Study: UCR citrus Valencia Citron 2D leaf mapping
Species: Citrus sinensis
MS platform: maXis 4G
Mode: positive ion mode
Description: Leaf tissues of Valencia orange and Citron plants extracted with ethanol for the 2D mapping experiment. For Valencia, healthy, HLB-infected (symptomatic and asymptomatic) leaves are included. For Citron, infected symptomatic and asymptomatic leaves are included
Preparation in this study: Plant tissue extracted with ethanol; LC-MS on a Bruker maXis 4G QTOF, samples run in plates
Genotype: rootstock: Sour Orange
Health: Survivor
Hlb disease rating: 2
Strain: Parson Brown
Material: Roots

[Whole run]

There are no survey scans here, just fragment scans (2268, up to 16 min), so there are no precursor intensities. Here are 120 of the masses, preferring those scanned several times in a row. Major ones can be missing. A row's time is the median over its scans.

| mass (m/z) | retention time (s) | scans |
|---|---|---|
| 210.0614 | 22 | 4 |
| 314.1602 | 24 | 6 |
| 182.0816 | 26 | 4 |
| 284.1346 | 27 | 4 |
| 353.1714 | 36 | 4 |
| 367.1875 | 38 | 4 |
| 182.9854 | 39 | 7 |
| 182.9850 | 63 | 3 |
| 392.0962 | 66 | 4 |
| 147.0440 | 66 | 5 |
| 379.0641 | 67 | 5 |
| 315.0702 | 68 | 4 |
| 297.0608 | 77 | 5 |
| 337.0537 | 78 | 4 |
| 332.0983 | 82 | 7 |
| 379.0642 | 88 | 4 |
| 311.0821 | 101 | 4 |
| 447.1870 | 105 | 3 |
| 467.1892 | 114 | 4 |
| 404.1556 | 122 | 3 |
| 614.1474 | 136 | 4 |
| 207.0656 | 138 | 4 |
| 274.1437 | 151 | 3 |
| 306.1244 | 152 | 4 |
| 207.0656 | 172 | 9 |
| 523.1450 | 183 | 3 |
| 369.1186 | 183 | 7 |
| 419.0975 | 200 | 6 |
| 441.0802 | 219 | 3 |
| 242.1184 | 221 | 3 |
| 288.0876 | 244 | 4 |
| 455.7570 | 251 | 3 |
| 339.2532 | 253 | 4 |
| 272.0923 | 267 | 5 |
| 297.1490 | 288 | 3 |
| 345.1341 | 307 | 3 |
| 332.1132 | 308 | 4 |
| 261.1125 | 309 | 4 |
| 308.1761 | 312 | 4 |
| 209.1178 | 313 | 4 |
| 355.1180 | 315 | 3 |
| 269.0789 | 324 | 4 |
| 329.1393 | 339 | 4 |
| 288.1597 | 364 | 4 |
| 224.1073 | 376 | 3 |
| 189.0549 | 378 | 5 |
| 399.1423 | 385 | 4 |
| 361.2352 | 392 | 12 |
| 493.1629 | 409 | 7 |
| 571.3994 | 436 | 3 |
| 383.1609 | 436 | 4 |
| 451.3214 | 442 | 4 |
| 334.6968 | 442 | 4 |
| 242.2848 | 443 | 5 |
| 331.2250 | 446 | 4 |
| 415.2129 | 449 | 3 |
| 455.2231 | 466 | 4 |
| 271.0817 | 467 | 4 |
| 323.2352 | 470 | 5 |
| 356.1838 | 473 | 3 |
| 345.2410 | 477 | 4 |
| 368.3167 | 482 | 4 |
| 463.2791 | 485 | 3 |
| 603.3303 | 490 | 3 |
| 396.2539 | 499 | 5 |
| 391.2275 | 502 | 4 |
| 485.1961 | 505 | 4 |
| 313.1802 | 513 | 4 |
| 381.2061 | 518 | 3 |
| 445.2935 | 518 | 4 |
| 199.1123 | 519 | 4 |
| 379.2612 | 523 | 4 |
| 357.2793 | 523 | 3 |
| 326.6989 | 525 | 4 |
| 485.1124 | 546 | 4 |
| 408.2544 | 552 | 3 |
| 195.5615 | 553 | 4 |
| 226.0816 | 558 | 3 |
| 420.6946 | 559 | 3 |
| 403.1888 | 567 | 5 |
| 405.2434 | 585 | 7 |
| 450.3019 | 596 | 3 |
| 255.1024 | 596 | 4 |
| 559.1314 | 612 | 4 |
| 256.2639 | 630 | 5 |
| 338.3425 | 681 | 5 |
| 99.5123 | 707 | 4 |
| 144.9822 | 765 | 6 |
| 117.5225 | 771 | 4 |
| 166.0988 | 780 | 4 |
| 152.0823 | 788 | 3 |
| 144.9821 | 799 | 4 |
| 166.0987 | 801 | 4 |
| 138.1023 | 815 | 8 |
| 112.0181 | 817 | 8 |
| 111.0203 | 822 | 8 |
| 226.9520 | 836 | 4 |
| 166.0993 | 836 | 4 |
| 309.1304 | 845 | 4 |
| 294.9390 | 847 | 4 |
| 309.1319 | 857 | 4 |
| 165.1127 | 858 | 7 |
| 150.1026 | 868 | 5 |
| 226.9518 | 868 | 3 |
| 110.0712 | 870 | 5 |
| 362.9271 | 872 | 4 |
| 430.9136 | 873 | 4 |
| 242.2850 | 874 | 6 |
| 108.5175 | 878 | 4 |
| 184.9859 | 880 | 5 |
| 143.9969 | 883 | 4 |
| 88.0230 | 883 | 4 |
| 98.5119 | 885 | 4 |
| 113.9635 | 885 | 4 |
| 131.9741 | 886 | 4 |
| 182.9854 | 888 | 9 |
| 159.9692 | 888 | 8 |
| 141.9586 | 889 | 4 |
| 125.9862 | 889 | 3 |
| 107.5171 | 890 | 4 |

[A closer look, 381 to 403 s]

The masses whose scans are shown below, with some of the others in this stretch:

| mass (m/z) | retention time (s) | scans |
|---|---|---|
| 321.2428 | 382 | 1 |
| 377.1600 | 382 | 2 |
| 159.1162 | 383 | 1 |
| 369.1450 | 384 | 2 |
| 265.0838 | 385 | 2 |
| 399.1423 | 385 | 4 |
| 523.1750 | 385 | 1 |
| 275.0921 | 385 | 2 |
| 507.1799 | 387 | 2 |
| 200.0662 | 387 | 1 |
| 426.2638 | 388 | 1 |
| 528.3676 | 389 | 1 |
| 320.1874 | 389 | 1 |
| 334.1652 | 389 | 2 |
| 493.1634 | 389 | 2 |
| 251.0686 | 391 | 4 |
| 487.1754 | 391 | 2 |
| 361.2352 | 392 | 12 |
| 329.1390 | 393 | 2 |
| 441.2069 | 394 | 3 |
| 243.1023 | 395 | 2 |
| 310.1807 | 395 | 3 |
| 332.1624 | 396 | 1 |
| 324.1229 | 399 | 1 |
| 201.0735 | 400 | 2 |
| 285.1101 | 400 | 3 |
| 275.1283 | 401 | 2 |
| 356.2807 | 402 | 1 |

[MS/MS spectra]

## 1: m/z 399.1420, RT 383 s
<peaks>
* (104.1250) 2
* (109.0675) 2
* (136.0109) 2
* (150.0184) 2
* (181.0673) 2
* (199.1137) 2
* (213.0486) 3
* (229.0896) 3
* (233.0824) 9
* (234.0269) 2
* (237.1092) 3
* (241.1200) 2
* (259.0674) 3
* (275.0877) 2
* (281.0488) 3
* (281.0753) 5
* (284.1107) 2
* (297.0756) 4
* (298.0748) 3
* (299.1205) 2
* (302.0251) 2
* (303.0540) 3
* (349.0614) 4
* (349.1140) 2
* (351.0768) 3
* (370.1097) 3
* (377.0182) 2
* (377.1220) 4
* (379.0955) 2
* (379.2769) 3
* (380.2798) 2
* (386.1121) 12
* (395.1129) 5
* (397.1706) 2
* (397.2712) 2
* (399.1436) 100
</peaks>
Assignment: The ion is C20H24NaO7+. A better scan would help confirm this.

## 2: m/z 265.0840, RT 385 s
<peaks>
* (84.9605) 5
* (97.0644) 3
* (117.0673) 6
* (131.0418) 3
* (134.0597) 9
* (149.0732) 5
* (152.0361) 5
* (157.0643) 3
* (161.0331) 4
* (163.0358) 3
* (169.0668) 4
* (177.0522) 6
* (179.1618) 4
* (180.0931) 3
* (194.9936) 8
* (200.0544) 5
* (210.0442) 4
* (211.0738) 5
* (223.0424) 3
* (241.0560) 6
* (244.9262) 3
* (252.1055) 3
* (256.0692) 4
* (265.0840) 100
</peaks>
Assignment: The ion is C15H14NaO3+. This ion alone may not settle the call.

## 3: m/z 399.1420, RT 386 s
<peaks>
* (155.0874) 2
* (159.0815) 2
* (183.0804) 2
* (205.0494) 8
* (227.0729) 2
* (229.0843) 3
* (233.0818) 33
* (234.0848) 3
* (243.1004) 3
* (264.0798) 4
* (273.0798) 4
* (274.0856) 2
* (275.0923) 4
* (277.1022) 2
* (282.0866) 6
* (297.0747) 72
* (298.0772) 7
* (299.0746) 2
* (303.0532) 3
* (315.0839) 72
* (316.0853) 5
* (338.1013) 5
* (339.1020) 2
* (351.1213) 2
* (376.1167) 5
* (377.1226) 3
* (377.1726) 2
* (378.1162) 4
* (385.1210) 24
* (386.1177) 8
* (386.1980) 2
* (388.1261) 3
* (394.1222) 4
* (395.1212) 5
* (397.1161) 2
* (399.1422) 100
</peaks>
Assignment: C20H24NaO7+; most likely C20H24O7 as [M+Na]+. No structure assigned. Confidence 0.94. Class: Coumarins and derivatives.
Peaks:
m/z 399.1422 C20H24NaO7+ precursor
m/z 315.0839 C15H16NaO6+ loss of C5H8O
m/z 297.0747 C17H13O5+
m/z 275.0923 C15H15O5+
m/z 229.0843 C12H14NaO3+
m/z 205.0494 C11H9O4+

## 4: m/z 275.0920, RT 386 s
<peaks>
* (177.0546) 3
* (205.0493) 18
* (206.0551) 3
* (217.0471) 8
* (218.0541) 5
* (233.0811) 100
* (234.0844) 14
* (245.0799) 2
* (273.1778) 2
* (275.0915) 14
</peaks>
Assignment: Tentative composition C15H15O5+. A better scan would help confirm this. Confidence 0.79.
Peaks:
m/z 275.0915 C15H15O5+ precursor
m/z 233.0811 C13H13O4+ loss of C2H2O
m/z 205.0493 C11H9O4+ loss of C4H6O

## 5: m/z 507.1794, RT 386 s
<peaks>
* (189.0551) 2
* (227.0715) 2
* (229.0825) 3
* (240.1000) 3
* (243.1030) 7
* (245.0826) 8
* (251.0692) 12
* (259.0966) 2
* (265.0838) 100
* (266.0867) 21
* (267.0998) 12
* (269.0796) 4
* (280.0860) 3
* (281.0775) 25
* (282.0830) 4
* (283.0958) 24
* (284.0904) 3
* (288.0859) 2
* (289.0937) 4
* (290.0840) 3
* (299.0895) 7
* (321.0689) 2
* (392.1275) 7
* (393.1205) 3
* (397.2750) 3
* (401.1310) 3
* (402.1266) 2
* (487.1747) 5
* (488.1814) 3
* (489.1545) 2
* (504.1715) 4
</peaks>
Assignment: Tentative composition C30H28NaO6+. Confidence 0.64.
Peaks:
m/z 299.0895 C15H16NaO5+
m/z 283.0958 C17H15O4+
m/z 281.0775 C15H14NaO4+
m/z 267.0998 C15H16NaO3+
m/z 265.0838 C15H14NaO3+
m/z 251.0692 C16H11O3+

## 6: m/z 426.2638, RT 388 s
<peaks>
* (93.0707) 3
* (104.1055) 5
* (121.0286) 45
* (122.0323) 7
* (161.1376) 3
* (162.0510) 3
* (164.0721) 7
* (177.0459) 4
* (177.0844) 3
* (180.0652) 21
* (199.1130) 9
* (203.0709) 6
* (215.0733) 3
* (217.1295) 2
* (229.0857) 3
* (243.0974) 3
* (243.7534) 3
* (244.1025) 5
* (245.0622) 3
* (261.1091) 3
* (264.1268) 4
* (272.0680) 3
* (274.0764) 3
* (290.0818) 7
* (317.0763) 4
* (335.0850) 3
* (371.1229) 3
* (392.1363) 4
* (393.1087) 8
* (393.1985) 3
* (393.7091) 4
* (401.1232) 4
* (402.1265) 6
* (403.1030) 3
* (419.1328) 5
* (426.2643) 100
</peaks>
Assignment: Tentative composition C26H36NO4+. A better scan would help confirm this. Confidence 0.74.
Peaks:
m/z 426.2643 C26H36NO4+ precursor
m/z 229.0857 C14H13O3+
m/z 203.0709 C12H11O3+
m/z 180.0652 C9H10NO3+
m/z 121.0286 C7H5O2+
m/z 93.0707 C7H9+

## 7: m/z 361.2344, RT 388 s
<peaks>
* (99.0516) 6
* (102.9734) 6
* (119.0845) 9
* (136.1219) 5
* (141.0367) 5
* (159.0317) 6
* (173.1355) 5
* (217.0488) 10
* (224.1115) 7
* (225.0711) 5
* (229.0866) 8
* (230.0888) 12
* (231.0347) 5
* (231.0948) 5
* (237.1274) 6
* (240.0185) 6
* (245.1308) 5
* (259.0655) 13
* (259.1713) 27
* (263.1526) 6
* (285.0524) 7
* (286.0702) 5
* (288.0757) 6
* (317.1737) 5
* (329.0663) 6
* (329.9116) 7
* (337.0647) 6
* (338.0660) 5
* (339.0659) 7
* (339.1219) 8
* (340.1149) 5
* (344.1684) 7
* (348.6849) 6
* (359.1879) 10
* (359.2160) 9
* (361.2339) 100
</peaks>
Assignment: Tentative composition C20H34NaO4+. A better scan would help confirm this.

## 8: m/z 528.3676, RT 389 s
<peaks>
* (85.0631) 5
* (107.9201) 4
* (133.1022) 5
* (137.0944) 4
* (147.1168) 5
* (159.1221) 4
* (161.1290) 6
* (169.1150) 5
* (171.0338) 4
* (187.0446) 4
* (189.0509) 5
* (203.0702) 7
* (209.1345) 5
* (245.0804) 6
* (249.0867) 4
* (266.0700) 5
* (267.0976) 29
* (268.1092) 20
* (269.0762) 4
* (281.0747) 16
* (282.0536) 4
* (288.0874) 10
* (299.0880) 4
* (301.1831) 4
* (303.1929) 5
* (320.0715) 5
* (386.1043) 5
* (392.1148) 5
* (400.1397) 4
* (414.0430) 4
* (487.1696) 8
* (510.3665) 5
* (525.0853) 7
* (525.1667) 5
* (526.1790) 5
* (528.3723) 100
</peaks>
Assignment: Small ions: 161.1290 C7H17N2O2+, 147.1168 C11H15+.

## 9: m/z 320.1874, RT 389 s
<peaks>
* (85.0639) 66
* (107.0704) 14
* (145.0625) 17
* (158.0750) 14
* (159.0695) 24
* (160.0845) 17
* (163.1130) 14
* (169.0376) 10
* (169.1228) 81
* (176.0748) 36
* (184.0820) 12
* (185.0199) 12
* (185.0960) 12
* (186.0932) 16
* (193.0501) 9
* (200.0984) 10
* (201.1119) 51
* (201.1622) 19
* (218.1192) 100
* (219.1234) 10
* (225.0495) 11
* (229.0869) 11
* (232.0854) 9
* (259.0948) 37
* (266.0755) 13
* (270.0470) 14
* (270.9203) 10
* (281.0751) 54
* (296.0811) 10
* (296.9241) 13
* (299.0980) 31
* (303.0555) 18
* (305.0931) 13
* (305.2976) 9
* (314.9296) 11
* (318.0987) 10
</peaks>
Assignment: Tentative composition C18H26NO4+. A better scan would help confirm this. Some main peaks are unassigned, so the spectrum may be mixed.

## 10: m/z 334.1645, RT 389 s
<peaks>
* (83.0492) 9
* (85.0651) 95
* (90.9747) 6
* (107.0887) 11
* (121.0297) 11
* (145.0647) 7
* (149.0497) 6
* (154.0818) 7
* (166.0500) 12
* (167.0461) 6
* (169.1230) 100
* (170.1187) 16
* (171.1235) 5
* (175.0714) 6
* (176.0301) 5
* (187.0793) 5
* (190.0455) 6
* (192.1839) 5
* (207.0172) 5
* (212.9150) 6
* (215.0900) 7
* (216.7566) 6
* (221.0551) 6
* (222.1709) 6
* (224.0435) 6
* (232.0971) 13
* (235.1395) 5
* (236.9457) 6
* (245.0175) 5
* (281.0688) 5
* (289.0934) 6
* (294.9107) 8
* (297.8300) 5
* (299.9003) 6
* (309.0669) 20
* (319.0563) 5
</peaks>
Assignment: Tentative composition C18H24NO5+. A better scan would help confirm this. Confidence 0.80.
Peaks:
m/z 232.0971 C13H14NO3+
m/z 169.1230 C10H17O2+
m/z 166.0500 C8H8NO3+
m/z 145.0647 C10H9O+
m/z 85.0651 C5H9O+
m/z 83.0492 C5H7O+

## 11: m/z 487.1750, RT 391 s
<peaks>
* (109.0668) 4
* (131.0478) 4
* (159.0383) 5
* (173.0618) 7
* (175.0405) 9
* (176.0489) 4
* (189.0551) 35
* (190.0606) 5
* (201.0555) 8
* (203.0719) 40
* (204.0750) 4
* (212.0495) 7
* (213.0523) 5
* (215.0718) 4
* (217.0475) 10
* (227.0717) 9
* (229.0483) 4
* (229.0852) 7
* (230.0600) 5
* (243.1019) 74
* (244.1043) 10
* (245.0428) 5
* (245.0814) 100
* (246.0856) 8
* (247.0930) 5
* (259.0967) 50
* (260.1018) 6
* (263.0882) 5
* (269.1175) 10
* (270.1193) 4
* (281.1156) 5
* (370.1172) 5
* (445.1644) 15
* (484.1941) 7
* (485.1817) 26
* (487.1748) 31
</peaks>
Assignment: C29H27O7+; most likely C29H26O7 as [M+H]+. No structure assigned. Confidence 0.87.
Peaks:
m/z 487.1748 C29H27O7+ precursor
m/z 445.1644 C27H25O6+ loss of C2H2O
m/z 269.1175 C17H17O3+
m/z 259.0967 C15H15O4+
m/z 245.0814 C14H13O4+
m/z 243.1019 C15H15O3+
m/z 229.0852 C14H13O3+
m/z 201.0555 C12H9O3+
m/z 189.0551 C11H9O3+

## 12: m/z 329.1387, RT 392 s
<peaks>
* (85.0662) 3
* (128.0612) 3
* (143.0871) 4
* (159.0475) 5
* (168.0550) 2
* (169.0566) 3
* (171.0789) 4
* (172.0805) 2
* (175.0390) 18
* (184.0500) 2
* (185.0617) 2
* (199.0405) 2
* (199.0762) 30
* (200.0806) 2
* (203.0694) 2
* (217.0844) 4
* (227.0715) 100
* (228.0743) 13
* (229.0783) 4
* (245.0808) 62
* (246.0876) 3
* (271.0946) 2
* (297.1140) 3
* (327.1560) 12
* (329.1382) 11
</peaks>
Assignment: Tentative composition C19H21O5+. A better scan would help confirm this.

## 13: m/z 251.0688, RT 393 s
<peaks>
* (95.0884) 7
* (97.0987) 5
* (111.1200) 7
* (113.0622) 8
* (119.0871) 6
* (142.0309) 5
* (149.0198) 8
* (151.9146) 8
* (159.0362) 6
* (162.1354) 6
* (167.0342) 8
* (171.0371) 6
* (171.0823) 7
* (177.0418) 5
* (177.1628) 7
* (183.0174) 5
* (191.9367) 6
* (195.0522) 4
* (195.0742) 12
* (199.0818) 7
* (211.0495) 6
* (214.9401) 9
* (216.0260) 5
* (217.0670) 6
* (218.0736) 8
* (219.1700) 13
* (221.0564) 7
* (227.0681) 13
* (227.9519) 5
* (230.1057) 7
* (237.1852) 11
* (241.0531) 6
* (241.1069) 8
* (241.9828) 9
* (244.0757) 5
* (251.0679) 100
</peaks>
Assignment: The ion is C14H12NaO3+. This ion alone may not settle the call.

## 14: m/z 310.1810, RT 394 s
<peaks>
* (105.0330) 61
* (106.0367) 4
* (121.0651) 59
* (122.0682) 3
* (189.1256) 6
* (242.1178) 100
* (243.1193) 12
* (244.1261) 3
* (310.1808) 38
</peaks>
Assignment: The ion is C20H24NO2+. Confidence 1.00. Class: Benzene and substituted derivatives.
Peaks:
m/z 310.1808 C20H24NO2+ precursor
m/z 242.1178 C15H16NO2+ loss of C5H8
m/z 121.0651 C8H9O+
m/z 105.0330 C7H5O+

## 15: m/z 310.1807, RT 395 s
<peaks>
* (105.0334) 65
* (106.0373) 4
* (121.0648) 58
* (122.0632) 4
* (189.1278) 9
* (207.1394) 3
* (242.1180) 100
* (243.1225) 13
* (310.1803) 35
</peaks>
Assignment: The ion is C20H24NO2+. Confidence 1.00. Class: Benzene and substituted derivatives.
Peaks:
m/z 310.1803 C20H24NO2+ precursor
m/z 242.1180 C15H16NO2+ loss of C5H8
m/z 189.1278 C13H17O+
m/z 121.0648 C8H9O+
m/z 105.0334 C7H5O+

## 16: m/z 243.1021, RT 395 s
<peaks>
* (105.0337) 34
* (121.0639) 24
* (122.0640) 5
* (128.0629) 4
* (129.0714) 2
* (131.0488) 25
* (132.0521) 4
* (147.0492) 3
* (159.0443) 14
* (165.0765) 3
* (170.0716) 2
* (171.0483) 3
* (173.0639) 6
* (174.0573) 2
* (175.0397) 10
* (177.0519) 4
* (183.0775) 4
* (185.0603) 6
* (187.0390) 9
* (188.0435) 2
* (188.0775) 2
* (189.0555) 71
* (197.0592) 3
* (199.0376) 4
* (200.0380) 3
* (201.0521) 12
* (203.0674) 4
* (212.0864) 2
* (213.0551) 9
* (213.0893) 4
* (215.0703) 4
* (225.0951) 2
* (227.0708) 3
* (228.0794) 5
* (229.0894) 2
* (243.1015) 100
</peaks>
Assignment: The ion is C15H15O3+. A better scan would help confirm this. Confidence 0.97.
Chance of each structure for C15H16O4 [M+H-H2O]+:
Auraptenol, C=C(C)C(O)Cc1c(OC)ccc2ccc(=O)oc12 (19%)
Micromarin F, COc1ccc2ccc(=O)oc2c1CC=C(C)CO (6%)
something else (75%)
Peaks:
m/z 243.1015 C15H15O3+ precursor
m/z 215.0703 C13H11O3+ loss of C2H4
m/z 213.0551 C13H9O3+ loss of C2H6
m/z 189.0555 C11H9O3+ loss of C4H6
m/z 187.0390 C11H7O3+ loss of C4H8
m/z 185.0603 C12H9O2+ loss of C3H6O
m/z 175.0397 C10H7O3+ loss of C5H8
m/z 159.0443 C10H7O2+ loss of C5H8O
m/z 131.0488 C9H7O+
m/z 121.0639 C8H9O+
m/z 105.0337 C7H5O+

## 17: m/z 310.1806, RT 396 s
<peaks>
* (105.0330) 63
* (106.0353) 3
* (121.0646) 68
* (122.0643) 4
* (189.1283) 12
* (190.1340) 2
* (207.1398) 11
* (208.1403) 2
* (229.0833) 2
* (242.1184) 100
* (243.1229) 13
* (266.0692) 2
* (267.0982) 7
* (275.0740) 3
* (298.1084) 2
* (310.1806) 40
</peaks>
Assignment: The ion is C20H24NO2+. A better scan would help confirm this. Confidence 0.93.
Peaks:
m/z 310.1806 C20H24NO2+ precursor
m/z 242.1184 C15H16NO2+ loss of C5H8
m/z 121.0646 C8H9O+
m/z 105.0330 C7H5O+

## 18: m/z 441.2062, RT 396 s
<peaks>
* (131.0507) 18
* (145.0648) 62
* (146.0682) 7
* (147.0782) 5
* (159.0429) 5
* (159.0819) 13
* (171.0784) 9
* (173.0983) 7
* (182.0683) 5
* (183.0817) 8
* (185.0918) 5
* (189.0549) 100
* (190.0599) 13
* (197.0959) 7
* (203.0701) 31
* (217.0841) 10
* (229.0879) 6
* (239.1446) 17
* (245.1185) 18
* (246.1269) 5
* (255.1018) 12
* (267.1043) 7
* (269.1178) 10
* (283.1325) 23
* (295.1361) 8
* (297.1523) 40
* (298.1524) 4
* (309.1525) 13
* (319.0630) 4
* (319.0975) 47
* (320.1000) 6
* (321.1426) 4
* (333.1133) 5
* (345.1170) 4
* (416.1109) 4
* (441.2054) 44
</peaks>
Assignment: Likely calcium adduct ion: CaC17H39NO7S+. Confidence 0.61.

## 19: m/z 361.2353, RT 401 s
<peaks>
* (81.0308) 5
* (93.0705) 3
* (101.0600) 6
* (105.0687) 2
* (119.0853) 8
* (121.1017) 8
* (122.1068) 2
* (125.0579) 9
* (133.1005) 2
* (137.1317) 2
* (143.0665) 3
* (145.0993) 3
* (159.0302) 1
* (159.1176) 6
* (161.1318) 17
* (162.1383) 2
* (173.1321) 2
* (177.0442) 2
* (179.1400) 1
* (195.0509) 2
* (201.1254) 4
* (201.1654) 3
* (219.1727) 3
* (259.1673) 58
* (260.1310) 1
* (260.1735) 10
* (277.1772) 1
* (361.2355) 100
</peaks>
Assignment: C20H34NaO4+; most likely C20H34O4 as [M+Na]+. No structure assigned. Confidence 0.95. Class: Prenol lipids.
Peaks:
m/z 361.2355 C20H34NaO4+ precursor
m/z 259.1673 C15H24NaO2+
m/z 219.1727 C13H24NaO+
m/z 201.1254 C12H18NaO+
m/z 161.1318 C12H17+
m/z 159.1176 C12H15+
m/z 125.0579 C5H10NaO2+
m/z 121.1017 C9H13+
m/z 119.0853 C9H11+
m/z 101.0600 C5H9O2+
m/z 93.0705 C7H9+
m/z 81.0308 C3H6NaO+

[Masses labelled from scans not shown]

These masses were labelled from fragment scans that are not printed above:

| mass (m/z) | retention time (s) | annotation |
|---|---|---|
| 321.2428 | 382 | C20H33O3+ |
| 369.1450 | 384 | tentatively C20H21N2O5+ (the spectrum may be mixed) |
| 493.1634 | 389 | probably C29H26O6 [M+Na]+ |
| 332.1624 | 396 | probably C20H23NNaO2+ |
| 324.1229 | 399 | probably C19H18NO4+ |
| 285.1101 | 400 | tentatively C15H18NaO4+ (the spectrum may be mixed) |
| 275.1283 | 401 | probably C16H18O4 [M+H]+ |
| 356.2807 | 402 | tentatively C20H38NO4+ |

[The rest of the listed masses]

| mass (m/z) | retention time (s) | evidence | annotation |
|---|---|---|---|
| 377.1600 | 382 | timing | probably [M+H]+ of the molecule that gives 399.1423 (C20H24O7) |
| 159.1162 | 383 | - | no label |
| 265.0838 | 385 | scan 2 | probably C15H14NaO3+ |
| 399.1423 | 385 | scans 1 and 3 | probably C20H24O7 [M+Na]+ |
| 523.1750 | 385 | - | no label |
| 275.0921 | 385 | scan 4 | tentatively C15H15O5+ |
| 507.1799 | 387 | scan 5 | tentatively C30H28NaO6+ |
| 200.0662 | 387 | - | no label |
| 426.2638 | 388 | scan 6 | tentatively C26H36NO4+ |
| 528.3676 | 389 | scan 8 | no label |
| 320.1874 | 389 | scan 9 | tentatively C18H26NO4+ (the spectrum may be mixed) |
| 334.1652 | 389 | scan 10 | tentatively C18H24NO5+ |
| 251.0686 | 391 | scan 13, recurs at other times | probably C14H12NaO3+ (perhaps background, or a peak's tail) |
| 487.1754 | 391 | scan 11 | probably C29H26O7 [M+H]+ |
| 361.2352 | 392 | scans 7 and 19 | probably C20H34O4 [M+Na]+ |
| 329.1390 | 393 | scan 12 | tentatively C19H21O5+ |
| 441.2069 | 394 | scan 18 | probably a calcium adduct ion |
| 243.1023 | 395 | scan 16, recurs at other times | probably C15H15O3+ (perhaps background, or a peak's tail) |
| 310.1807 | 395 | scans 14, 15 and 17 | C20H24NO2+ |
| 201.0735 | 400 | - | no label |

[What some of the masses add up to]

- At 385 s, 2 masses probably come from one molecule, C20H24O7: 399.1423 [M+Na]+ and 377.1600 [M+H]+.